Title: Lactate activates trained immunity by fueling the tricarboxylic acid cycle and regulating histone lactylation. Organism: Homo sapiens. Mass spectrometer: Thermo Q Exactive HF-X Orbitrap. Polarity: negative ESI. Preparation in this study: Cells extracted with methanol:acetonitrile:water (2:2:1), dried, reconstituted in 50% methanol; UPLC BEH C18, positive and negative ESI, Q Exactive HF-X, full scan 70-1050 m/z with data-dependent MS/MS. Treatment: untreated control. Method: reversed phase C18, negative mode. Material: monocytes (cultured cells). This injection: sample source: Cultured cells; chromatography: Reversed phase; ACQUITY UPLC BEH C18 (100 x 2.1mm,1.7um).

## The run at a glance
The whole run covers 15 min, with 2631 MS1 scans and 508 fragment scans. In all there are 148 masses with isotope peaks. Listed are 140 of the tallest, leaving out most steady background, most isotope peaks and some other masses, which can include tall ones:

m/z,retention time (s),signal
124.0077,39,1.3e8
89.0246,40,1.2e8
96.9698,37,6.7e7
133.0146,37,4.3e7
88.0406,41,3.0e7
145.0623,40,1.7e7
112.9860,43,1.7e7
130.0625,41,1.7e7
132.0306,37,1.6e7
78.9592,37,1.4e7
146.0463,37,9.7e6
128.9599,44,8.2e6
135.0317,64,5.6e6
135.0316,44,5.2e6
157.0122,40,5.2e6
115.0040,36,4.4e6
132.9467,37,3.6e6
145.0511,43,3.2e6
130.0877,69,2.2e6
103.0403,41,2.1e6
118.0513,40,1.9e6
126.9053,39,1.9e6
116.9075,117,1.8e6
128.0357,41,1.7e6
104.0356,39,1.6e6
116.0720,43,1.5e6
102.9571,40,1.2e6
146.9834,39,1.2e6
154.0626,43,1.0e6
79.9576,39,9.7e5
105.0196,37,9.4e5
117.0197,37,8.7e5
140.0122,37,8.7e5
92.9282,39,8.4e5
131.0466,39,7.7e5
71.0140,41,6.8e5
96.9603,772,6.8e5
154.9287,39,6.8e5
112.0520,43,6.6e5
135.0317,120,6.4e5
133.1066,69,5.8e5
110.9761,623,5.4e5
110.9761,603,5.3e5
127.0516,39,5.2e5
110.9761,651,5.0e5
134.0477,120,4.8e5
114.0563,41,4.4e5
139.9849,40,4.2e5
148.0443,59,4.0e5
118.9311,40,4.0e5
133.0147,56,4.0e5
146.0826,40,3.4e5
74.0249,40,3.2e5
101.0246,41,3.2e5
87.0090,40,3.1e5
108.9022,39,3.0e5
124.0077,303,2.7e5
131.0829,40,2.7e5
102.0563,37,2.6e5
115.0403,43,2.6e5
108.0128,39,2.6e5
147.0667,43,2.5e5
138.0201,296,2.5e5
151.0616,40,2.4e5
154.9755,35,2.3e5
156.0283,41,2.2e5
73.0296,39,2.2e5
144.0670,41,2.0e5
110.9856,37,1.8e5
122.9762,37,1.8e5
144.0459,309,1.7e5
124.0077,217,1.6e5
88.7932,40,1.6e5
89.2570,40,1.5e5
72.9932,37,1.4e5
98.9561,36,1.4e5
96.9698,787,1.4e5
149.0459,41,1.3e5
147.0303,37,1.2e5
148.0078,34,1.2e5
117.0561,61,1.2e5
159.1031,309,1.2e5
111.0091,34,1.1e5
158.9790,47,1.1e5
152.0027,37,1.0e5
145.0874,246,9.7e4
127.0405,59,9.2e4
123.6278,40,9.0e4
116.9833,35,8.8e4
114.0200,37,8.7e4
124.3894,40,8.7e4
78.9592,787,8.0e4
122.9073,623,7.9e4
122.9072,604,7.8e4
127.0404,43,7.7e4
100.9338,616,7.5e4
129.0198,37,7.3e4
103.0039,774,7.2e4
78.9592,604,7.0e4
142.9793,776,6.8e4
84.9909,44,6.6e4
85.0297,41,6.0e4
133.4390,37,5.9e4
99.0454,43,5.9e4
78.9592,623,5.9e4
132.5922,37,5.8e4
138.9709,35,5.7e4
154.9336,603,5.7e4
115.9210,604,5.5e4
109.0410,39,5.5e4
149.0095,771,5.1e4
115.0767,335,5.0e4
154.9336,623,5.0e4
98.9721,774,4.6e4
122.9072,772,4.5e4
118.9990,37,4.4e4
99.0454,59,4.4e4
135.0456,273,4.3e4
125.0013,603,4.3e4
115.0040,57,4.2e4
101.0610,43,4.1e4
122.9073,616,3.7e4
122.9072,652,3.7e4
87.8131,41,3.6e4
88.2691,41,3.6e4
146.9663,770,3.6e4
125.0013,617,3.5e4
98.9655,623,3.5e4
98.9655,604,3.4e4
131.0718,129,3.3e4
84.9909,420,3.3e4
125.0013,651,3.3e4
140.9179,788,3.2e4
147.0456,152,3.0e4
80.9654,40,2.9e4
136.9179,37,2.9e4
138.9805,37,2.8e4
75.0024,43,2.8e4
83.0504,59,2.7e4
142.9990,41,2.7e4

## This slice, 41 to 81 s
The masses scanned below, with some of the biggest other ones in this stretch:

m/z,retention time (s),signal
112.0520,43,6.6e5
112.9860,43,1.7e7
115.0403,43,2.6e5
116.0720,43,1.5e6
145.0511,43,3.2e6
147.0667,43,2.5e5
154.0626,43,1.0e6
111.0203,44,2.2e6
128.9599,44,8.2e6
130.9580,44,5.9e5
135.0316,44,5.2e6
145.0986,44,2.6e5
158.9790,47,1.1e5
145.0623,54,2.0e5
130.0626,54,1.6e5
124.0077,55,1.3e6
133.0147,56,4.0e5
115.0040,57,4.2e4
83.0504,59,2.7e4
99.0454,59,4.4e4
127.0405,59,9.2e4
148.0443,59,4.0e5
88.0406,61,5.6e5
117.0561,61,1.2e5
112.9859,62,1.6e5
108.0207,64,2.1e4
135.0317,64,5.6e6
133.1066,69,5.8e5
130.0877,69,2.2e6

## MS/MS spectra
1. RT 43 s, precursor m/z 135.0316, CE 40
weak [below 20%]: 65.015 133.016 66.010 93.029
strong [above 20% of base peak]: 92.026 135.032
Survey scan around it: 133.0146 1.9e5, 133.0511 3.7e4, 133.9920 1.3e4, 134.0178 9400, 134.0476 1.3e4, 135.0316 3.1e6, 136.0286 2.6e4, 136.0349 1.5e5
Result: Composition C5H3N4O-; not identified further. Likely class: Imidazopyrimidines.
Peaks:
65.015 C3HN2- (loss of C2H2N2O)
92.026 C4H2N3- (loss of HNCO)
135.032 precursor

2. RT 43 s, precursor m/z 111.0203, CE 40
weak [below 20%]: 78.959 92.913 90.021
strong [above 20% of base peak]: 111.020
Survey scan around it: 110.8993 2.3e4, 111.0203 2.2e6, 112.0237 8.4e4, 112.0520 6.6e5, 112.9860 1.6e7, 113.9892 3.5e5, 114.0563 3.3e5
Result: Ion formula probably C4H3N2O2-.

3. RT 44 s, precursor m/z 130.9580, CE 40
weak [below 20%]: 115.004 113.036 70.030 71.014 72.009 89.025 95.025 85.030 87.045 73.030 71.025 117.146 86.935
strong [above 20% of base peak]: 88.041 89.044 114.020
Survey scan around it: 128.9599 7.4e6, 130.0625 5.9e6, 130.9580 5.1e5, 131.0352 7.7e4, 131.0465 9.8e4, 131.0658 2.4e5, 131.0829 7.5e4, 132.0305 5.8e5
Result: Formula: undetermined. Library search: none. The spectrum may be mixed.

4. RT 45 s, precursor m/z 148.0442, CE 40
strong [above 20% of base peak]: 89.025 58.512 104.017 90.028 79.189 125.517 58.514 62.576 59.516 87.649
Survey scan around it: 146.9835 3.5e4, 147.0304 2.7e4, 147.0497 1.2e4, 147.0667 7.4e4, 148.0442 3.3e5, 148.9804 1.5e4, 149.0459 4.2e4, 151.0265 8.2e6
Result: Ion formula probably C5H10NO2S-. Some main peaks are unassigned, so the spectrum may be mixed.

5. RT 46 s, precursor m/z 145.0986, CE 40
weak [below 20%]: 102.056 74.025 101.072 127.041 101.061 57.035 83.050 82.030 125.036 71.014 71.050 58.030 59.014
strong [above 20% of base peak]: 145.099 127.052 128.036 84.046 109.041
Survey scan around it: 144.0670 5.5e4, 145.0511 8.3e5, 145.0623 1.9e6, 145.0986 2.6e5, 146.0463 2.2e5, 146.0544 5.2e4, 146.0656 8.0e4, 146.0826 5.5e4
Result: C6H13N2O2-; most likely C6H14N2O2 as [M-H]-. No structure assigned. The spectrum may be mixed.

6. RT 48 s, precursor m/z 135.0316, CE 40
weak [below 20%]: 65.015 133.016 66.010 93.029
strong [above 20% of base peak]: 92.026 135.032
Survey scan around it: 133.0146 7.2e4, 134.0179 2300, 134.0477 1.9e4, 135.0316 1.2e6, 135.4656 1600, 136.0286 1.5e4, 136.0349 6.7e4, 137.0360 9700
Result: Composition C5H3N4O-; not identified further. Likely class: Imidazopyrimidines.
Peaks:
65.015 C3HN2- (loss of C2H2N2O)
92.026 C4H2N3- (loss of HNCO)
135.032 precursor

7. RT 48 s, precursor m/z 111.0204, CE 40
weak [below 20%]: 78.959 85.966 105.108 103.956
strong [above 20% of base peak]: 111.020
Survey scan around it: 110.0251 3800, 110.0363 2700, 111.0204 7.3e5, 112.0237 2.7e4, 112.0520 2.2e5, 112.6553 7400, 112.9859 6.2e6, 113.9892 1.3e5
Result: Ion formula probably C4H3N2O2-.

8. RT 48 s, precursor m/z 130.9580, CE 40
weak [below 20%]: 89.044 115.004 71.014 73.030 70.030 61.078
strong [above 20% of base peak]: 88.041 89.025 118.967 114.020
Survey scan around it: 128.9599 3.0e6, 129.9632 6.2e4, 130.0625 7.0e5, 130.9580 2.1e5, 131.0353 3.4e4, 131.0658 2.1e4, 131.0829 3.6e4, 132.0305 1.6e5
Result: Formula: undetermined. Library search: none.

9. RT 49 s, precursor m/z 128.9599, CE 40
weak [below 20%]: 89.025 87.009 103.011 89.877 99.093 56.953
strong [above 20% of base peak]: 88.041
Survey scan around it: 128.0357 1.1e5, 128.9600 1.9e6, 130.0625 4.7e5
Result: Formula: undetermined. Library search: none.

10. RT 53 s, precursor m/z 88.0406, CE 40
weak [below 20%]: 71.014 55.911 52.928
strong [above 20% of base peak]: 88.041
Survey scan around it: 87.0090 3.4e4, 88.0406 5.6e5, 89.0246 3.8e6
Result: Composition C3H6NO2-; not identified further.
Peaks:
71.014 C3H3O2- (loss of NH3)
88.041 precursor
Candidates for C3H7NO2 [M-H]-, with the chance of each:
Alanine, CC(N)C(=O)O (14%)
Lactamide, CC(O)C(N)=O (9%)
2-amino-3-methyloxiran-2-ol, CC1OC1(N)O (5%)
other (72%)

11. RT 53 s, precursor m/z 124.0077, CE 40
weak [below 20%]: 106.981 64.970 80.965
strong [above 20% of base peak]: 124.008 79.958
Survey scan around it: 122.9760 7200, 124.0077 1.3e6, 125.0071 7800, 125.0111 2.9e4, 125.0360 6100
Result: [M-H]- of C2H7NO3S; best candidate, uncertain: Taurine, NCCS(=O)(=O)O. Likely class: Organic sulfonic acids and derivatives.
Candidates for C2H7NO3S [M-H]-, with the chance of each:
Taurine, NCCS(=O)(=O)O (62%)
other (38%)

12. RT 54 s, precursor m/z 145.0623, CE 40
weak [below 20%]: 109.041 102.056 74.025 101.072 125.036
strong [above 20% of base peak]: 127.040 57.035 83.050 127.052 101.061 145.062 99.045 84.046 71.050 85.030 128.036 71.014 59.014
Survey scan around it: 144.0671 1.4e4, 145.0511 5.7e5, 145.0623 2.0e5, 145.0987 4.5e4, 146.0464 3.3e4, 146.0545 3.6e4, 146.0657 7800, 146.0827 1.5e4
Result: Composition C5H9N2O3-; not identified further. The spectrum may be mixed.
Peaks:
57.035 C3H5O- (loss of C2H4N2O2)
59.014 C2H3O2- (loss of C3H6N2O)
71.014 C3H3O2- (loss of C2H6N2O)
71.050 C4H7O- (loss of CH2N2O2)
74.025 C2H4NO2- (loss of C3H5NO)
84.046 C4H6NO- (loss of CH3NO2)
85.030 C4H5O2- (loss of CH4N2O)
101.072 C4H9N2O- (loss of CO2)
102.056 C4H8NO2- (loss of HNCO)
109.041 C5H5N2O- (loss of 2 H2O)
127.052 C5H7N2O2- (loss of H2O)
128.036 C5H6NO3- (loss of NH3)
145.062 precursor

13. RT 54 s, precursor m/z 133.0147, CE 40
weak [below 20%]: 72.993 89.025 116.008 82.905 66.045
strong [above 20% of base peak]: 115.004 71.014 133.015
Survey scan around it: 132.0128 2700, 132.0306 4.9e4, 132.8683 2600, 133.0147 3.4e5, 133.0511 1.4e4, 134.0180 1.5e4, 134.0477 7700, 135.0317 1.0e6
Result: Composition C4H5O5-; not identified further.
Peaks:
71.014 C3H3O2- (loss of CH2O3)
72.993 C2HO3- (loss of C2H4O2)
89.025 C3H5O3- (loss of CO2)
115.004 C4H3O4- (loss of H2O)
133.015 precursor

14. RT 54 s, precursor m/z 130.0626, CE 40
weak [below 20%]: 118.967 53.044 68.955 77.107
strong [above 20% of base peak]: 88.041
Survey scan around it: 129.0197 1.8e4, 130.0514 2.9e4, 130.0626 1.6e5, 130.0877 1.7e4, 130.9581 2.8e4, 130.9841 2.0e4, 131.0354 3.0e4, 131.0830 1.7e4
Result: C4H8N3O2-; most likely C4H9N3O2 as [M-H]-. No structure assigned.
Peaks:
88.041 C3H6NO2- (loss of CH2N2)
Candidates for C4H9N3O2 [M-H]-, with the chance of each:
Creatine, CN(CC(=O)O)C(=N)N (34%)
3-Guanidinopropionic acid, NC(N)=NCCC(=O)O (3%)
other (63%)

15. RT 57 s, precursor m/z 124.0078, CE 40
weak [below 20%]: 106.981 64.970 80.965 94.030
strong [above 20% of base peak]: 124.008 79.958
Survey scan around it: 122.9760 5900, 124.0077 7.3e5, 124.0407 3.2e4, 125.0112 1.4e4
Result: [M-H]- of C2H7NO3S; best candidate, uncertain: Taurine, NCCS(=O)(=O)O.
Candidates for C2H7NO3S [M-H]-, with the chance of each:
Taurine, NCCS(=O)(=O)O (62%)
other (38%)

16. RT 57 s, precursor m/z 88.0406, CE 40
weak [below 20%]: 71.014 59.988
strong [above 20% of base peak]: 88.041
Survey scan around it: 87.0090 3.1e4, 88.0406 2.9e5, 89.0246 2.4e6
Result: Composition C3H6NO2-; not identified further. A better scan would help confirm this.
Peaks:
71.014 C3H3O2- (loss of NH3)
88.041 precursor
Candidates for C3H7NO2 [M-H]-, with the chance of each:
Alanine, CC(N)C(=O)O (13%)
Lactamide, CC(O)C(N)=O (9%)
2-amino-3-methyloxiran-2-ol, CC1OC1(N)O (4%)
other (74%)

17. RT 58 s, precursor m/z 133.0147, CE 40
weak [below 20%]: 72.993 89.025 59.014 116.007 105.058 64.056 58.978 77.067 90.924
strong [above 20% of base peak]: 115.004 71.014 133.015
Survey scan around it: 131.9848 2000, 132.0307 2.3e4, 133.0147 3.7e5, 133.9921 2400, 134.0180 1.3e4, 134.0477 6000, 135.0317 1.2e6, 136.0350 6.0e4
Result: Composition C4H5O5-; not identified further. A better scan would help confirm this.
Peaks:
71.014 C3H3O2- (loss of CH2O3)
72.993 C2HO3- (loss of C2H4O2)
89.025 C3H5O3- (loss of CO2)
115.004 C4H3O4- (loss of H2O)
133.015 precursor

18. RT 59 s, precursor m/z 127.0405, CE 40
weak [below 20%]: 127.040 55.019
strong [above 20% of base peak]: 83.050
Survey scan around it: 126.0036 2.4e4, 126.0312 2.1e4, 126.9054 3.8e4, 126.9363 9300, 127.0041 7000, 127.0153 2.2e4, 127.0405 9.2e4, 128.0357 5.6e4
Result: Composition C6H7O3-; not identified further.
Peaks:
55.019 C3H3O- (loss of C3H4O2)
83.050 C5H7O- (loss of CO2)
127.040 precursor

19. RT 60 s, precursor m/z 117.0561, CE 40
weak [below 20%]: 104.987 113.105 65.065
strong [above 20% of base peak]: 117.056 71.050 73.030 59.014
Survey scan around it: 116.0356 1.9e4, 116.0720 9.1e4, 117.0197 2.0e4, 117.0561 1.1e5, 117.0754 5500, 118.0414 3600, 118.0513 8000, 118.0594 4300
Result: Composition C5H9O3-; not identified further.
Peaks:
59.014 C2H3O2- (loss of C3H6O)
71.050 C4H7O- (loss of CH2O2)
73.030 C3H5O2- (loss of C2H4O)
117.056 precursor

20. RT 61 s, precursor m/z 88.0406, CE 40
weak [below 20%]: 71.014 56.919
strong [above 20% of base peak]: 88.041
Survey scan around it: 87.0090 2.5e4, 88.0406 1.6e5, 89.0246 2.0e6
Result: Composition C3H6NO2-; not identified further.
Peaks:
71.014 C3H3O2- (loss of NH3)
88.041 precursor
Candidates for C3H7NO2 [M-H]-, with the chance of each:
Alanine, CC(N)C(=O)O (7%)
Lactamide, CC(O)C(N)=O (5%)
other (88%)

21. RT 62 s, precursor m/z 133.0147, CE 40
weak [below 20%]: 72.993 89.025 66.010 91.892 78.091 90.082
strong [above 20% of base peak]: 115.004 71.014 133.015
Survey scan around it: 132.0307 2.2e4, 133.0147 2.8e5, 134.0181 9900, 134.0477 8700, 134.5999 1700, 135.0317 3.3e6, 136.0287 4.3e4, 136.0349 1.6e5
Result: Composition C4H5O5-; not identified further. A better scan would help confirm this.
Peaks:
71.014 C3H3O2- (loss of CH2O3)
72.993 C2HO3- (loss of C2H4O2)
89.025 C3H5O3- (loss of CO2)
115.004 C4H3O4- (loss of H2O)
133.015 precursor

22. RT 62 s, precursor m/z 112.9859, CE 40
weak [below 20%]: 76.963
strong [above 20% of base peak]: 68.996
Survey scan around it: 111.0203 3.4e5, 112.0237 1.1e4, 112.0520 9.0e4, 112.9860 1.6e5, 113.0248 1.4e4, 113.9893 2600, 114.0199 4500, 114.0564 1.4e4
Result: [M-H]- of C2HF3O2; best candidate, uncertain: Trifluoroacetic acid, O=C(O)C(F)(F)F. Likely class: Carboxylic acids and derivatives. A better scan would help confirm this.
Peaks:
68.996 CF3- (loss of CO2)
Candidates for C2HF3O2 [M-H]-, with the chance of each:
Trifluoroacetic acid, O=C(O)C(F)(F)F (54%)
2,2-difluoro-2-hydroxyacetyl fluoride, O=C(F)C(O)(F)F (10%)
3,3,4-trifluorodioxetane, FC1OOC1(F)F (5%)
other (31%)

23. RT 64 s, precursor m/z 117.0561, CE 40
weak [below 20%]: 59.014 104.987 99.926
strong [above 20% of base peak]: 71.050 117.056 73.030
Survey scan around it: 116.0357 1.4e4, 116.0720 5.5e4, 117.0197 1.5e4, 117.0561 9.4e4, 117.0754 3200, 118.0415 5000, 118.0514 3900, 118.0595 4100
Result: Composition C5H9O3-; not identified further. A better scan would help confirm this.
Peaks:
59.014 C2H3O2- (loss of C3H6O)
71.050 C4H7O- (loss of CH2O2)
73.030 C3H5O2- (loss of C2H4O)
117.056 precursor

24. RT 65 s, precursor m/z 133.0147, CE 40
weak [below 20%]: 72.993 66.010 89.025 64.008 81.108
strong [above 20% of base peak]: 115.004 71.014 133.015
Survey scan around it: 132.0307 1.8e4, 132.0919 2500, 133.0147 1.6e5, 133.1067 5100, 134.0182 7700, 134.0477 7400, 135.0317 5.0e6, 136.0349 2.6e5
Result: Composition C4H5O5-; not identified further. Likely class: Hydroxy acids and derivatives.
Peaks:
71.014 C3H3O2- (loss of CH2O3)
72.993 C2HO3- (loss of C2H4O2)
89.025 C3H5O3- (loss of CO2)
115.004 C4H3O4- (loss of H2O)
133.015 precursor

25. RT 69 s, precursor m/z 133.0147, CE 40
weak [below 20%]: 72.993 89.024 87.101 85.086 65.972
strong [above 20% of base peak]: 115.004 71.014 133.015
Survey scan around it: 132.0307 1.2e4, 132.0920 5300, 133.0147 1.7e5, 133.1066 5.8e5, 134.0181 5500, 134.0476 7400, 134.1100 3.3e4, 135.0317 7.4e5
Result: Composition C4H5O5-; not identified further.
Peaks:
71.014 C3H3O2- (loss of CH2O3)
72.993 C2HO3- (loss of C2H4O2)
89.024 C3H5O3- (loss of CO2)
115.004 C4H3O4- (loss of H2O)
133.015 precursor

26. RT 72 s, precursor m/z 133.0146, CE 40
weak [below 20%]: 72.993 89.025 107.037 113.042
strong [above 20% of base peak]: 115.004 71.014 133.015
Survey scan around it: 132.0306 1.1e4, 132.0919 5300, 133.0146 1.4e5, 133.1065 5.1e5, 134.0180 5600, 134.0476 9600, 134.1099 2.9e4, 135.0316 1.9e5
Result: Composition C4H5O5-; not identified further.
Peaks:
71.014 C3H3O2- (loss of CH2O3)
72.993 C2HO3- (loss of C2H4O2)
89.025 C3H5O3- (loss of CO2)
115.004 C4H3O4- (loss of H2O)
133.015 precursor

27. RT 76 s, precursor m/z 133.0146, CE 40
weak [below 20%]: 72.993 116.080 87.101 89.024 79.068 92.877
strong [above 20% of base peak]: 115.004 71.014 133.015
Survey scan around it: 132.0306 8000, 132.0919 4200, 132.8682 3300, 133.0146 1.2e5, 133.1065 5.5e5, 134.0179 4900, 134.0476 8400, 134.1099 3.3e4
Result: Composition C4H5O5-; not identified further.
Peaks:
71.014 C3H3O2- (loss of CH2O3)
72.993 C2HO3- (loss of C2H4O2)
89.024 C3H5O3- (loss of CO2)
115.004 C4H3O4- (loss of H2O)
133.015 precursor

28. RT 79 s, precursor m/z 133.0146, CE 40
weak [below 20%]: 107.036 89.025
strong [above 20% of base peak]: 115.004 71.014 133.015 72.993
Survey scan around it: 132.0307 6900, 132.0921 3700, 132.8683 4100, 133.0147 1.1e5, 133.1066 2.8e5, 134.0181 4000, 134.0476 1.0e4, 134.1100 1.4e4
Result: Composition C4H5O5-; not identified further.
Peaks:
71.014 C3H3O2- (loss of CH2O3)
72.993 C2HO3- (loss of C2H4O2)
89.025 C3H5O3- (loss of CO2)
115.004 C4H3O4- (loss of H2O)
133.015 precursor

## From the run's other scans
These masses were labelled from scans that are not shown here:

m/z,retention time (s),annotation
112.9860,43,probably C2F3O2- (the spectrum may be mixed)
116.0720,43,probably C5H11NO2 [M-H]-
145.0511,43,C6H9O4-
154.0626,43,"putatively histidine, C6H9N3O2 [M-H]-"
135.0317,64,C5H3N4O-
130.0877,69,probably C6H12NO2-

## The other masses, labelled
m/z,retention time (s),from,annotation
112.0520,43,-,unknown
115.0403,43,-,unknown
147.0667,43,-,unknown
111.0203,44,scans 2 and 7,tentatively C4H3N2O2-
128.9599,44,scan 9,unknown
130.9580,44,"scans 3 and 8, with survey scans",probably an isotope peak of 128.9599
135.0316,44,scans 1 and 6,C5H3N4O-
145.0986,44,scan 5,probably C6H14N2O2 [M-H]- (the spectrum may be mixed)
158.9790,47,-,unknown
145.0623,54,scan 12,C5H9N2O3- (the spectrum may be mixed)
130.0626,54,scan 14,probably C4H9N3O2 [M-H]-
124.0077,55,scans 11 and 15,"tentatively Taurine, C2H7NO3S [M-H]-"
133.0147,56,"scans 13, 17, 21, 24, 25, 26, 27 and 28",C4H5O5-
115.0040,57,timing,probably an in-source fragment of the molecule that gives 133.0147 (C4H5O5-)
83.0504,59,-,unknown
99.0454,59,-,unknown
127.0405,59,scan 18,C6H7O3-
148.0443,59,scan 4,tentatively C5H10NO2S- (the spectrum may be mixed)
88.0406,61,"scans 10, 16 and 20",C3H6NO2-
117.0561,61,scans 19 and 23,C5H9O3-
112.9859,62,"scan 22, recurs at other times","tentatively Trifluoroacetic acid, C2HF3O2 [M-H]-, usually a lab contaminant (perhaps background, or a peak's tail)"
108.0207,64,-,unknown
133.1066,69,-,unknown